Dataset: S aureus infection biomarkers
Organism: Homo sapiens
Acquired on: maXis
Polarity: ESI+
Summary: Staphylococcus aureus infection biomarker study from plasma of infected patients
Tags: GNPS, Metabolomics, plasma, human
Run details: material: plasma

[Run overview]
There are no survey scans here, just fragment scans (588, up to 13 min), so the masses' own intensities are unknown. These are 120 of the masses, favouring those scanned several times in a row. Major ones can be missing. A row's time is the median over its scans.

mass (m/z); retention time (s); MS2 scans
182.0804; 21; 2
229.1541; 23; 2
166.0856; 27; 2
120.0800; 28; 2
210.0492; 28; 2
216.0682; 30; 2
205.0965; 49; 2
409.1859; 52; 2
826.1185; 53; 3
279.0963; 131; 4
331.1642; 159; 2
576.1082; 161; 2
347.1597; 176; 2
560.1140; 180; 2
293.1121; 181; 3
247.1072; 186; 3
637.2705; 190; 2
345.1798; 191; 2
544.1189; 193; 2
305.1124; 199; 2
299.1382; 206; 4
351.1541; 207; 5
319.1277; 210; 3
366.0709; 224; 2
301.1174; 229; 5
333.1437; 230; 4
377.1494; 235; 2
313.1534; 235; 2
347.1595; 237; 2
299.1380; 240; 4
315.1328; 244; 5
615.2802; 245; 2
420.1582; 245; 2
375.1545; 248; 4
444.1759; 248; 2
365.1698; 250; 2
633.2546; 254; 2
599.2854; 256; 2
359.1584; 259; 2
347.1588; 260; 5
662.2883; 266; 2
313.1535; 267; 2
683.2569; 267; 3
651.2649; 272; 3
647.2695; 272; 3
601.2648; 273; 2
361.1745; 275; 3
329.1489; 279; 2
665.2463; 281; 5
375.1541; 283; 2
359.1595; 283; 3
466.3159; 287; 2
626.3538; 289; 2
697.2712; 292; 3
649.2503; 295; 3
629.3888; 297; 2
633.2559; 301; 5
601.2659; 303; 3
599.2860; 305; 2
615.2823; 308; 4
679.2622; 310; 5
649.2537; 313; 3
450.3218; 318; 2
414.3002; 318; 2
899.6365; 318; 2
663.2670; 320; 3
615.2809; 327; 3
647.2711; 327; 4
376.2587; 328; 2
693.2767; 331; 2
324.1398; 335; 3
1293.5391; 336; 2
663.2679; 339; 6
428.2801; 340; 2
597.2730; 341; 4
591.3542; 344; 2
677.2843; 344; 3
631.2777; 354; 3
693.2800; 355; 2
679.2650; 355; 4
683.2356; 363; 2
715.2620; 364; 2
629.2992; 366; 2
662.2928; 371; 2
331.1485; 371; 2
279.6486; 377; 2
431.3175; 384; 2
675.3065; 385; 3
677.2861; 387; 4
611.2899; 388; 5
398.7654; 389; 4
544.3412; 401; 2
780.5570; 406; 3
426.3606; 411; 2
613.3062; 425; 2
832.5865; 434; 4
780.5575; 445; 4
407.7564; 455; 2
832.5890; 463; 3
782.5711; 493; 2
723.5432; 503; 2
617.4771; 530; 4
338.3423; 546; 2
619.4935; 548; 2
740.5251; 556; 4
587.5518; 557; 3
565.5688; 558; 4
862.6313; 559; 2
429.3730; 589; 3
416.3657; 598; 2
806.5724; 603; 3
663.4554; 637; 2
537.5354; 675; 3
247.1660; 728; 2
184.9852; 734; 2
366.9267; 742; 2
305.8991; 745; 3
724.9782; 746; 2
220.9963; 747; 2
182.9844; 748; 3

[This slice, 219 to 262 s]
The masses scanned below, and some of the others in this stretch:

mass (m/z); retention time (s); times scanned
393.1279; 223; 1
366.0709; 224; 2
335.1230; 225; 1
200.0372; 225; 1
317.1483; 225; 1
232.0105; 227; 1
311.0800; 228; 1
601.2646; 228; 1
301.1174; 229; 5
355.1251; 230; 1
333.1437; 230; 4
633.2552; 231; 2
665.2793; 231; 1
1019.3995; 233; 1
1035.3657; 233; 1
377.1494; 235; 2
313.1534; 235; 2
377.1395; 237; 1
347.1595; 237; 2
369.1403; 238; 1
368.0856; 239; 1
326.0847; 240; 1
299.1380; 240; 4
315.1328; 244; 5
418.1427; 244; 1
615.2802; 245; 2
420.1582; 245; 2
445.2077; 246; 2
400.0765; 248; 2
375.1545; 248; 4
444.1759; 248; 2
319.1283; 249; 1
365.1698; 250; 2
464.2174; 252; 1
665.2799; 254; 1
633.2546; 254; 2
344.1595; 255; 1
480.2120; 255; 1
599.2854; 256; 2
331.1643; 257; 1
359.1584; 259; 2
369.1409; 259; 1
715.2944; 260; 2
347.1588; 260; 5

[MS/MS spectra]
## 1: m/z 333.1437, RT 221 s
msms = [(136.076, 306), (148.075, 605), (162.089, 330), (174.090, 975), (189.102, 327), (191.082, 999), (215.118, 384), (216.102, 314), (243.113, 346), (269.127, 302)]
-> Tentative composition C17H21N2O5+. Confidence 0.52.
Annotated peaks:
m/z 136.076 C8H10NO+
m/z 148.075 C9H10NO+
m/z 174.090 C11H12NO+
m/z 189.102 C11H13N2O+
m/z 191.082 C10H11N2O2+
m/z 215.118 C13H15N2O+
m/z 216.102 C13H14NO2+
m/z 243.113 C14H15N2O2+
m/z 269.127 C16H17N2O2+

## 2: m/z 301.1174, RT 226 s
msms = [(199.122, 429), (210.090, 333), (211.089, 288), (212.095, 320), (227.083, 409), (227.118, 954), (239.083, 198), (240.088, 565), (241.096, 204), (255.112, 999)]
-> C16H17N2O4+; most likely C16H16N2O4 as [M+H]+. No structure assigned. Confidence 0.83.
Annotated peaks:
m/z 199.122 C13H15N2+
m/z 210.090 C14H12NO+
m/z 227.083 C13H11N2O2+
m/z 227.118 C14H15N2O+
m/z 239.083 C14H11N2O2+
m/z 241.096 C14H13N2O2+
m/z 255.112 C15H15N2O2+

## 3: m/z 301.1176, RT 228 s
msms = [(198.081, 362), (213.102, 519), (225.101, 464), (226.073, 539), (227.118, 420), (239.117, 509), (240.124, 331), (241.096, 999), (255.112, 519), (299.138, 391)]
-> Ion formula C16H17N2O4+; adduct and structure open. Confidence 1.00.
Annotated peaks:
m/z 213.102 C13H13N2O+
m/z 225.101 C14H13N2O+
m/z 227.118 C14H15N2O+
m/z 239.117 C15H15N2O+
m/z 241.096 C14H13N2O2+
m/z 255.112 C15H15N2O2+

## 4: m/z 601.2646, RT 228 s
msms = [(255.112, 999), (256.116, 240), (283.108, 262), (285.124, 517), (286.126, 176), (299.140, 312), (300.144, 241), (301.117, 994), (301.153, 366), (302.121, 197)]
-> C33H37N4O7+; most likely C33H36N4O7 as [M+H]+. No structure assigned. Confidence 0.96. Class: Tetrapyrroles and derivatives.
Annotated peaks:
m/z 255.112 C15H15N2O2+
m/z 300.144 C14H22NO6+
m/z 301.117 C16H17N2O4+

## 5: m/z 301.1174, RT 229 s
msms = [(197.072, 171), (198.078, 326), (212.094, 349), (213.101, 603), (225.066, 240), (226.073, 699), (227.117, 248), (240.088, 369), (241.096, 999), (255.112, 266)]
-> Ion formula C16H17N2O4+; adduct and structure open. Confidence 0.91.
Annotated peaks:
m/z 197.072 C12H9N2O+
m/z 213.101 C13H13N2O+
m/z 225.066 C13H9N2O2+
m/z 227.117 C14H15N2O+
m/z 241.096 C14H13N2O2+
m/z 255.112 C15H15N2O2+

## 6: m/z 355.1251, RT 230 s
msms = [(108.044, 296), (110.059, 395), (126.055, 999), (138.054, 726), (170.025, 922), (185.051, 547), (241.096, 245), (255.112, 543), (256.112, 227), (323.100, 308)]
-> Tentative composition C17H20N2NaO5+. Another ion of the same compound would help confirm this. Confidence 0.57.
Annotated peaks:
m/z 108.044 C6H6NO+
m/z 126.055 C6H8NO2+
m/z 185.051 C5H10N2NaO4+
m/z 323.100 C16H16N2NaO4+

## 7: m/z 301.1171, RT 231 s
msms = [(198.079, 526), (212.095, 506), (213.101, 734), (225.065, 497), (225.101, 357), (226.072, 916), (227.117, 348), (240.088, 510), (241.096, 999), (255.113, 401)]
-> C16H17N2O4+; most likely C16H16N2O4 as [M+H]+. No structure assigned. Confidence 0.94.
Annotated peaks:
m/z 213.101 C13H13N2O+
m/z 225.065 C13H9N2O2+
m/z 225.101 C14H13N2O+
m/z 227.117 C14H15N2O+
m/z 241.096 C14H13N2O2+
m/z 255.113 C15H15N2O2+

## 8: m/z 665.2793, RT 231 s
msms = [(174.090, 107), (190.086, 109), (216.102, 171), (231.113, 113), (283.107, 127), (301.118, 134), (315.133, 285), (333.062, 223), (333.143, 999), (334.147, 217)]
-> The ion at 333.143 would be the monomer if this is a proton-bound dimer. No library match. Candidate ion formulas, none certain: C28H45N2O16+, score 0.09.

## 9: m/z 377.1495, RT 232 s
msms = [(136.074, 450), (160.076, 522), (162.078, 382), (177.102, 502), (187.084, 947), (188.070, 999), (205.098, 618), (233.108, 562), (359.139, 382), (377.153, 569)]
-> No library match. Candidate ion formulas, none certain: C22H21N2O4+, score 0.80; C14H25N4O6S+, score 0.15. If right, neutral C22H20N2O4, [M+H]+. Under C22H21N2O4+: fragments: 359.139 C22H19N2O3+, 233.108 C16H13N2+, 205.098 C11H13N2O2+, 188.070 C11H10NO2+, 187.084 C11H11N2O+, 177.102 C10H13N2O+, 160.076 C10H10NO+, 136.074 C8H10NO+. Neutral losses: H2O to 359.139.

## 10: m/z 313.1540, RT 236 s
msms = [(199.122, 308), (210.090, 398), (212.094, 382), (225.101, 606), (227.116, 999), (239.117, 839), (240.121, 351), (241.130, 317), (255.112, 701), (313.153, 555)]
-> C18H21N2O3+; most likely C18H20N2O3 as [M+H]+. No structure assigned. Confidence 0.74.
Annotated peaks:
m/z 199.122 C13H15N2+
m/z 210.090 C14H12NO+
m/z 225.101 C14H13N2O+
m/z 227.116 C14H15N2O+
m/z 239.117 C15H15N2O+
m/z 241.130 C15H17N2O+
m/z 255.112 C15H15N2O2+
m/z 313.153 precursor

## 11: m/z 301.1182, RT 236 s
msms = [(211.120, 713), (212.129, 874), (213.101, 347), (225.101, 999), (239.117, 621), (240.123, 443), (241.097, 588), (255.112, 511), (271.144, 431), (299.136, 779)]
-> Tentative composition C16H17N2O4+. Confidence 0.84.
Annotated peaks:
m/z 213.101 C13H13N2O+
m/z 225.101 C14H13N2O+
m/z 239.117 C15H15N2O+
m/z 241.097 C14H13N2O2+
m/z 255.112 C15H15N2O2+

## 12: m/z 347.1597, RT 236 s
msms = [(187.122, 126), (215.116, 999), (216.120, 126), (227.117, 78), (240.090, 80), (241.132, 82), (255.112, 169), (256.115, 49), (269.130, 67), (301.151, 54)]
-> C18H23N2O5+; most likely C18H22N2O5 as [M+H]+. No structure assigned. Confidence 0.87.
Annotated peaks:
m/z 187.122 C12H15N2+
m/z 215.116 C13H15N2O+
m/z 227.117 C14H15N2O+
m/z 241.132 C15H17N2O+
m/z 255.112 C15H15N2O2+
m/z 269.130 C16H17N2O2+
m/z 301.151 C17H21N2O3+

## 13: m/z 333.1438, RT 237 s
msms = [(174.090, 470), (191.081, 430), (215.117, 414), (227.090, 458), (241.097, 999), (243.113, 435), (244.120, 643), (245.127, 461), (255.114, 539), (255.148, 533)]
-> Likely calcium adduct ion: CaC13H27NO6+. Confidence 0.63.

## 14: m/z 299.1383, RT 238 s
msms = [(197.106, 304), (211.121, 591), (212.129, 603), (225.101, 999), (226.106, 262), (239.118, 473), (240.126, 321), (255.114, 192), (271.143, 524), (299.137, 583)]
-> Ion formula C17H19N2O3+; adduct and structure open. Confidence 0.99.
Annotated peaks:
m/z 197.106 C13H13N2+
m/z 211.121 C14H15N2+
m/z 225.101 C14H13N2O+
m/z 239.118 C15H15N2O+
m/z 255.114 C15H15N2O2+
m/z 271.143 C16H19N2O2+
m/z 299.137 precursor

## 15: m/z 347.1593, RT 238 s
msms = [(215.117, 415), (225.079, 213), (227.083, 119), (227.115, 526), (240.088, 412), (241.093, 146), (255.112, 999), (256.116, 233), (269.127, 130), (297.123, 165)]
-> C18H23N2O5+; most likely C18H22N2O5 as [M+H]+. No structure assigned. Confidence 0.93.
Annotated peaks:
m/z 215.117 C13H15N2O+
m/z 227.083 C13H11N2O2+
m/z 255.112 C15H15N2O2+
m/z 269.127 C16H17N2O2+
m/z 297.123 C17H17N2O3+

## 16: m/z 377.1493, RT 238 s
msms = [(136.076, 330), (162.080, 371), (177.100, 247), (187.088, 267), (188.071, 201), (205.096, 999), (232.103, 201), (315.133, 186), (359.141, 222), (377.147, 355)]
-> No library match. Candidate ion formulas, none certain: C14H25N4O6S+, score 0.14.

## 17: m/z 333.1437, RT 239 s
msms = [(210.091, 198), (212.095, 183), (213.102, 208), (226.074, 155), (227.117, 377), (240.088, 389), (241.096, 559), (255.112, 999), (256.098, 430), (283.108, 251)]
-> Ion formula C17H21N2O5+; adduct and structure open. Another ion of the same compound would help confirm this. Confidence 0.93.
Annotated peaks:
m/z 210.091 C14H12NO+
m/z 213.102 C13H13N2O+
m/z 227.117 C14H15N2O+
m/z 241.096 C14H13N2O2+
m/z 255.112 C15H15N2O2+
m/z 256.098 C15H14NO3+
m/z 283.108 C16H15N2O3+

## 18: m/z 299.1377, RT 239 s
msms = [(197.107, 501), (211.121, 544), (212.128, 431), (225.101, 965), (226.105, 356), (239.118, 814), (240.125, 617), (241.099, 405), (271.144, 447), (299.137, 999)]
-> C17H19N2O3+; most likely C17H18N2O3 as [M+H]+. No structure assigned. Confidence 0.75.
Annotated peaks:
m/z 197.107 C13H13N2+
m/z 211.121 C14H15N2+
m/z 225.101 C14H13N2O+
m/z 239.118 C15H15N2O+
m/z 241.099 C14H13N2O2+
m/z 271.144 C16H19N2O2+
m/z 299.137 precursor

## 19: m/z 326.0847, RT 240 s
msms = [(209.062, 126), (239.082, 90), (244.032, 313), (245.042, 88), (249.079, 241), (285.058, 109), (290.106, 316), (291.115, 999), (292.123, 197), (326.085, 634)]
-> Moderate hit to Midazolam, Cc1ncc2n1-c1ccc(Cl)cc1C(c1ccccc1F)=NC2; C18H13ClFN3 as [M+H]+. The formula is firmer than the structure.
Annotated peaks:
m/z 244.032 C14H8ClFN+
m/z 249.079 C16H10FN2+
m/z 285.058 C16H11ClFN2+
m/z 290.106 C18H13FN3+
m/z 326.085 precursor

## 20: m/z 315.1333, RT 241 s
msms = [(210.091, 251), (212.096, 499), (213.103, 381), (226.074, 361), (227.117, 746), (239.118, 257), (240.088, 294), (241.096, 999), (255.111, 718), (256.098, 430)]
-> C17H19N2O4+; most likely C17H18N2O4 as [M+H]+. No structure assigned. Confidence 0.88.
Annotated peaks:
m/z 210.091 C14H12NO+
m/z 213.103 C13H13N2O+
m/z 227.117 C14H15N2O+
m/z 239.118 C15H15N2O+
m/z 241.096 C14H13N2O2+
m/z 255.111 C15H15N2O2+
m/z 256.098 C15H14NO3+

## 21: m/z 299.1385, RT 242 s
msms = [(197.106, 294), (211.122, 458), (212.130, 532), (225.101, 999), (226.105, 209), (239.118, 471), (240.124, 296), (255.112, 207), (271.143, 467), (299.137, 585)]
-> Ion formula C17H19N2O3+; adduct and structure open. Confidence 0.99.
Annotated peaks:
m/z 197.106 C13H13N2+
m/z 211.122 C14H15N2+
m/z 225.101 C14H13N2O+
m/z 239.118 C15H15N2O+
m/z 255.112 C15H15N2O2+
m/z 271.143 C16H19N2O2+
m/z 299.137 precursor

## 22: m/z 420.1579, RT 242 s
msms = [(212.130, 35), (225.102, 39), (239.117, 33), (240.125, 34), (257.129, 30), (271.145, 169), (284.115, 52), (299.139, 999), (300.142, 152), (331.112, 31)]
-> C20H26N3O5S+; most likely C20H25N3O5S as [M+H]+. No structure assigned. Confidence 0.76.

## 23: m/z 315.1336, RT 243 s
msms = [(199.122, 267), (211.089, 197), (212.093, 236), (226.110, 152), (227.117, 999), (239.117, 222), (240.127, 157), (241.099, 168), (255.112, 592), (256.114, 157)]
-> C17H19N2O4+; most likely C17H18N2O4 as [M+H]+. No structure assigned. Confidence 0.88.
Annotated peaks:
m/z 199.122 C13H15N2+
m/z 227.117 C14H15N2O+
m/z 239.117 C15H15N2O+
m/z 241.099 C14H13N2O2+
m/z 255.112 C15H15N2O2+

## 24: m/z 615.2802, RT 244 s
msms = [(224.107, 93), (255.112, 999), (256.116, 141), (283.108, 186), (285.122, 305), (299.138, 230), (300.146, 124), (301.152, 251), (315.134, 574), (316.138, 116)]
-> C34H39N4O7+; most likely C34H38N4O7 as [M+H]+. No structure assigned. Confidence 0.95.
Annotated peaks:
m/z 224.107 C15H14NO+
m/z 255.112 C15H15N2O2+
m/z 285.122 C16H17N2O3+
m/z 299.138 C17H19N2O3+

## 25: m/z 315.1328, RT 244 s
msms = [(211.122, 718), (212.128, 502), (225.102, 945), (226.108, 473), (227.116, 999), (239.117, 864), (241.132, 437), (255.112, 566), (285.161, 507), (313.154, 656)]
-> C17H19N2O4+; most likely C17H18N2O4 as [M+H]+. No structure assigned. Confidence 0.80.
Annotated peaks:
m/z 211.122 C14H15N2+
m/z 225.102 C14H13N2O+
m/z 226.108 C11H16NO4+
m/z 227.116 C14H15N2O+
m/z 239.117 C15H15N2O+
m/z 241.132 C15H17N2O+
m/z 255.112 C15H15N2O2+

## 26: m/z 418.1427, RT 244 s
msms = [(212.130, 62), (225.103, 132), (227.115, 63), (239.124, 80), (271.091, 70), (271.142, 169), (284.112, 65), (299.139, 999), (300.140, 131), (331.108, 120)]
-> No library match. Candidate ion formulas, none certain: C20H24N3O5S+, score 0.35.

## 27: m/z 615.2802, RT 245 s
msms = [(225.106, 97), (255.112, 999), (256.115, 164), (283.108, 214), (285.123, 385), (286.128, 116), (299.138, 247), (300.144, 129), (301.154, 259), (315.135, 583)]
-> C34H39N4O7+; most likely C34H38N4O7 as [M+H]+. No structure assigned. Confidence 0.95.
Annotated peaks:
m/z 225.106 C7H17N2O6+
m/z 255.112 C15H15N2O2+
m/z 299.138 C17H19N2O3+
m/z 300.144 C14H22NO6+
m/z 301.154 C17H21N2O3+

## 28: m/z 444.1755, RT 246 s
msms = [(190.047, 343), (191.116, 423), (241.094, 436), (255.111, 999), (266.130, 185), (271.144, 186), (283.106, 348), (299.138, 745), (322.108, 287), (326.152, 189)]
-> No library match. Candidate ion formulas, none certain: C22H26N3O7+, score 0.17. Neutral losses: C8H13NO5 to 241.094.

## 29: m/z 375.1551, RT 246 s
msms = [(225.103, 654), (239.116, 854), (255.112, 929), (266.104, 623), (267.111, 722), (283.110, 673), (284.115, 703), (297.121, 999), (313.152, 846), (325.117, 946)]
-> C19H23N2O6+; most likely C19H22N2O6 as [M+H]+. No structure assigned. Confidence 0.72.
Annotated peaks:
m/z 225.103 C14H13N2O+
m/z 239.116 C15H15N2O+
m/z 255.112 C15H15N2O2+
m/z 267.111 C16H15N2O2+
m/z 283.110 C16H15N2O3+
m/z 297.121 C17H17N2O3+
m/z 313.152 C18H21N2O3+
m/z 325.117 C18H17N2O4+

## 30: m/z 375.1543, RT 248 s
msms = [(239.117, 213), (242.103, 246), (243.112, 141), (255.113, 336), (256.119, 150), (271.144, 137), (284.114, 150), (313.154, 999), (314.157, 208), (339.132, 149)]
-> Tentative composition C19H23N2O6+. Confidence 0.69.
Annotated peaks:
m/z 239.117 C15H15N2O+
m/z 242.103 C11H16NO5+
m/z 243.112 C14H15N2O2+
m/z 255.113 C15H15N2O2+
m/z 271.144 C16H19N2O2+
m/z 313.154 C18H21N2O3+
m/z 339.132 C19H19N2O4+

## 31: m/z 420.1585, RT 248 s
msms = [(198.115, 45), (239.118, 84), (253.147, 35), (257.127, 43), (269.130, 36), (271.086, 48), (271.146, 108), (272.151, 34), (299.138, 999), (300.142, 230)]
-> C20H26N3O5S+; most likely C20H25N3O5S as [M+H]+. No structure assigned. Confidence 0.73.
Annotated peaks:
m/z 239.118 C15H15N2O+
m/z 257.127 C15H17N2O2+

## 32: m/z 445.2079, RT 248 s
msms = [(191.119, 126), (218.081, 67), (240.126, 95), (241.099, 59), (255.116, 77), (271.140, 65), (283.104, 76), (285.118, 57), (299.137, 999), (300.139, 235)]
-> Tentatively NC(=O)CCC(NC(=O)CCCCCN1C(=O)C2Cc3ccccc3CN2C1=O)C(=O)O (C22H28N4O6, [M+H]+). Confidence 0.54.
Annotated peaks:
m/z 191.119 C11H15N2O+
m/z 218.081 C12H12NO3+
m/z 255.116 C20H15+
m/z 285.118 C11H17N4O5+
Candidates for C22H28N4O6 [M+H]+, with the chance of each:
0.54 NC(=O)CCC(NC(=O)CCCCCN1C(=O)C2Cc3ccccc3CN2C1=O)C(=O)O
0.46 other

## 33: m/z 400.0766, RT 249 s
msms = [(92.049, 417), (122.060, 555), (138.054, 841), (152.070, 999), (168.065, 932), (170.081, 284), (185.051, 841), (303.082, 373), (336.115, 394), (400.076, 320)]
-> [M+H]+ of C16H15F2N3O5S, probably COc1ccnc(CS(=O)(=O)c2nc3ccc(OC(F)F)cc3[nH]2)c1OC. Confidence 0.80. Class: Benzimidazoles.
Annotated peaks:
m/z 336.115 C16H16F2N3O3+
m/z 400.076 precursor
Candidates for C16H15F2N3O5S [M+H]+, with the chance of each:
0.80 COc1ccnc(CS(=O)(=O)c2nc3ccc(OC(F)F)cc3[nH]2)c1OC
0.20 other

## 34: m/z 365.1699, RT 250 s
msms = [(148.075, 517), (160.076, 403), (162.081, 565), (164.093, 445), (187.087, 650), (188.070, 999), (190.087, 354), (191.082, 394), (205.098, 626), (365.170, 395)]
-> Tentative composition C18H25N2O6+. Another ion of the same compound would help confirm this. Confidence 0.64.
Annotated peaks:
m/z 148.075 C9H10NO+
m/z 160.076 C10H10NO+
m/z 187.087 C11H11N2O+
m/z 188.070 C11H10NO2+
m/z 190.087 C11H12NO2+
m/z 191.082 C10H11N2O2+
m/z 205.098 C11H13N2O2+
m/z 365.170 precursor

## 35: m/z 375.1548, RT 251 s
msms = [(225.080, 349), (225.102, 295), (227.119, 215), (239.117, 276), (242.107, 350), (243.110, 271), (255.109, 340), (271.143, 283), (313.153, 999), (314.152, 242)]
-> Tentative composition C19H23N2O6+. Confidence 0.69.
Annotated peaks:
m/z 225.102 C14H13N2O+
m/z 227.119 C14H15N2O+
m/z 239.117 C15H15N2O+
m/z 243.110 C14H15N2O2+
m/z 271.143 C16H19N2O2+
m/z 313.153 C18H21N2O3+

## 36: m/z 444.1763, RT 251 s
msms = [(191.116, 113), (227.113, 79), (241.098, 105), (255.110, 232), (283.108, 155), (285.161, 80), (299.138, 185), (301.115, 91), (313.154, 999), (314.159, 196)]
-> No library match. Candidate ion formulas, none certain: C22H26N3O7+, score 0.23. Neutral losses: C8H13NO5 to 241.098.

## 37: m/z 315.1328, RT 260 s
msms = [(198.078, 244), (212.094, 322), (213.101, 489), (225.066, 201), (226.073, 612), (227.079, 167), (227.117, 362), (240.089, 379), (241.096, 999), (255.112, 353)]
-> C17H19N2O4+; most likely C17H18N2O4 as [M+H]+. No structure assigned. Confidence 0.92.
Annotated peaks:
m/z 213.101 C13H13N2O+
m/z 225.066 C13H9N2O2+
m/z 227.117 C14H15N2O+
m/z 241.096 C14H13N2O2+
m/z 255.112 C15H15N2O2+

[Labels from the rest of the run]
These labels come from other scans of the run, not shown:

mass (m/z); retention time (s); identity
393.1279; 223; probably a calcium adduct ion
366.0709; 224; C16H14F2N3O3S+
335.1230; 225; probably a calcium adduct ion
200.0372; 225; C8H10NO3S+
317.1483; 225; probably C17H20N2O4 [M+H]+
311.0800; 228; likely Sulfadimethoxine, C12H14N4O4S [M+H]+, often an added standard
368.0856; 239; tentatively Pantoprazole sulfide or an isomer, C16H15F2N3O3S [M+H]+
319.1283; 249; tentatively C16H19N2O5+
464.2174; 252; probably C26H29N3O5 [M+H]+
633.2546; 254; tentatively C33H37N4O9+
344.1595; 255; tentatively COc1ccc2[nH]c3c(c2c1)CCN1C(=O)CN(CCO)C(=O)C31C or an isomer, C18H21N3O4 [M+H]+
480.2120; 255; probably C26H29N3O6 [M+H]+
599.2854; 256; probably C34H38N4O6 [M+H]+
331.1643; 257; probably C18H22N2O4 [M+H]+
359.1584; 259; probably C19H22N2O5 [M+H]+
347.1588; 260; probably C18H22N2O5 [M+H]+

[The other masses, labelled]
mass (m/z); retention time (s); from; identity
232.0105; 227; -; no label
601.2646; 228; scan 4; probably C33H36N4O7 [M+H]+
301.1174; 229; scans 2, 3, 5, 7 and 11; probably C16H16N2O4 [M+H]+
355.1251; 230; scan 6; tentatively C17H20N2NaO5+
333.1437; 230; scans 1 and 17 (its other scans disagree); tentatively C17H21N2O5+
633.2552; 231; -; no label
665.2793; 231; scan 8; no label
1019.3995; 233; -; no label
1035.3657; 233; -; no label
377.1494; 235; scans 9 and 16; no label
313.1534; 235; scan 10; probably C18H20N2O3 [M+H]+
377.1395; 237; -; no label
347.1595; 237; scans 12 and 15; probably C18H22N2O5 [M+H]+
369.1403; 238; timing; probably [M+Na]+ of the molecule that gives 347.1595 (C18H22N2O5)
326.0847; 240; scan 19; tentatively Midazolam or an isomer, C18H13ClFN3 [M+H]+
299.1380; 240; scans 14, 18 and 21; probably C17H18N2O3 [M+H]+
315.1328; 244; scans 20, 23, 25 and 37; probably C17H18N2O4 [M+H]+
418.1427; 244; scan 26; no label
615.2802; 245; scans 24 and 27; probably C34H38N4O7 [M+H]+
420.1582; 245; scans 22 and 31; probably C20H25N3O5S [M+H]+
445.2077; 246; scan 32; tentatively NC(=O)CCC(NC(=O)CCCCCN1C(=O)C2Cc3ccccc3CN2C1=O)C(=O)O, C22H28N4O6 [M+H]+
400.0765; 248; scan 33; likely COc1ccnc(CS(=O)(=O)c2nc3ccc(OC(F)F)cc3[nH]2)c1OC, C16H15F2N3O5S [M+H]+
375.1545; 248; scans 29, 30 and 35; probably C19H22N2O6 [M+H]+
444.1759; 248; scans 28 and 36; no label
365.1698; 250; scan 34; tentatively C18H25N2O6+
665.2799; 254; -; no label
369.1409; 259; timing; probably [M+Na]+ of the molecule that gives 347.1588 (C18H22N2O5)
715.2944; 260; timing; probably [2M+Na]+ of the molecule that gives 347.1588 (C18H22N2O5)

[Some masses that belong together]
- At 237 s, 2 masses probably come from one molecule, C18H22N2O5: 347.1595 [M+H]+ and 369.1403 [M+Na]+.
- At 260 s, 3 masses probably come from one molecule, C18H22N2O5: 347.1588 [M+H]+, 369.1409 [M+Na]+ and 715.2944 [2M+Na]+.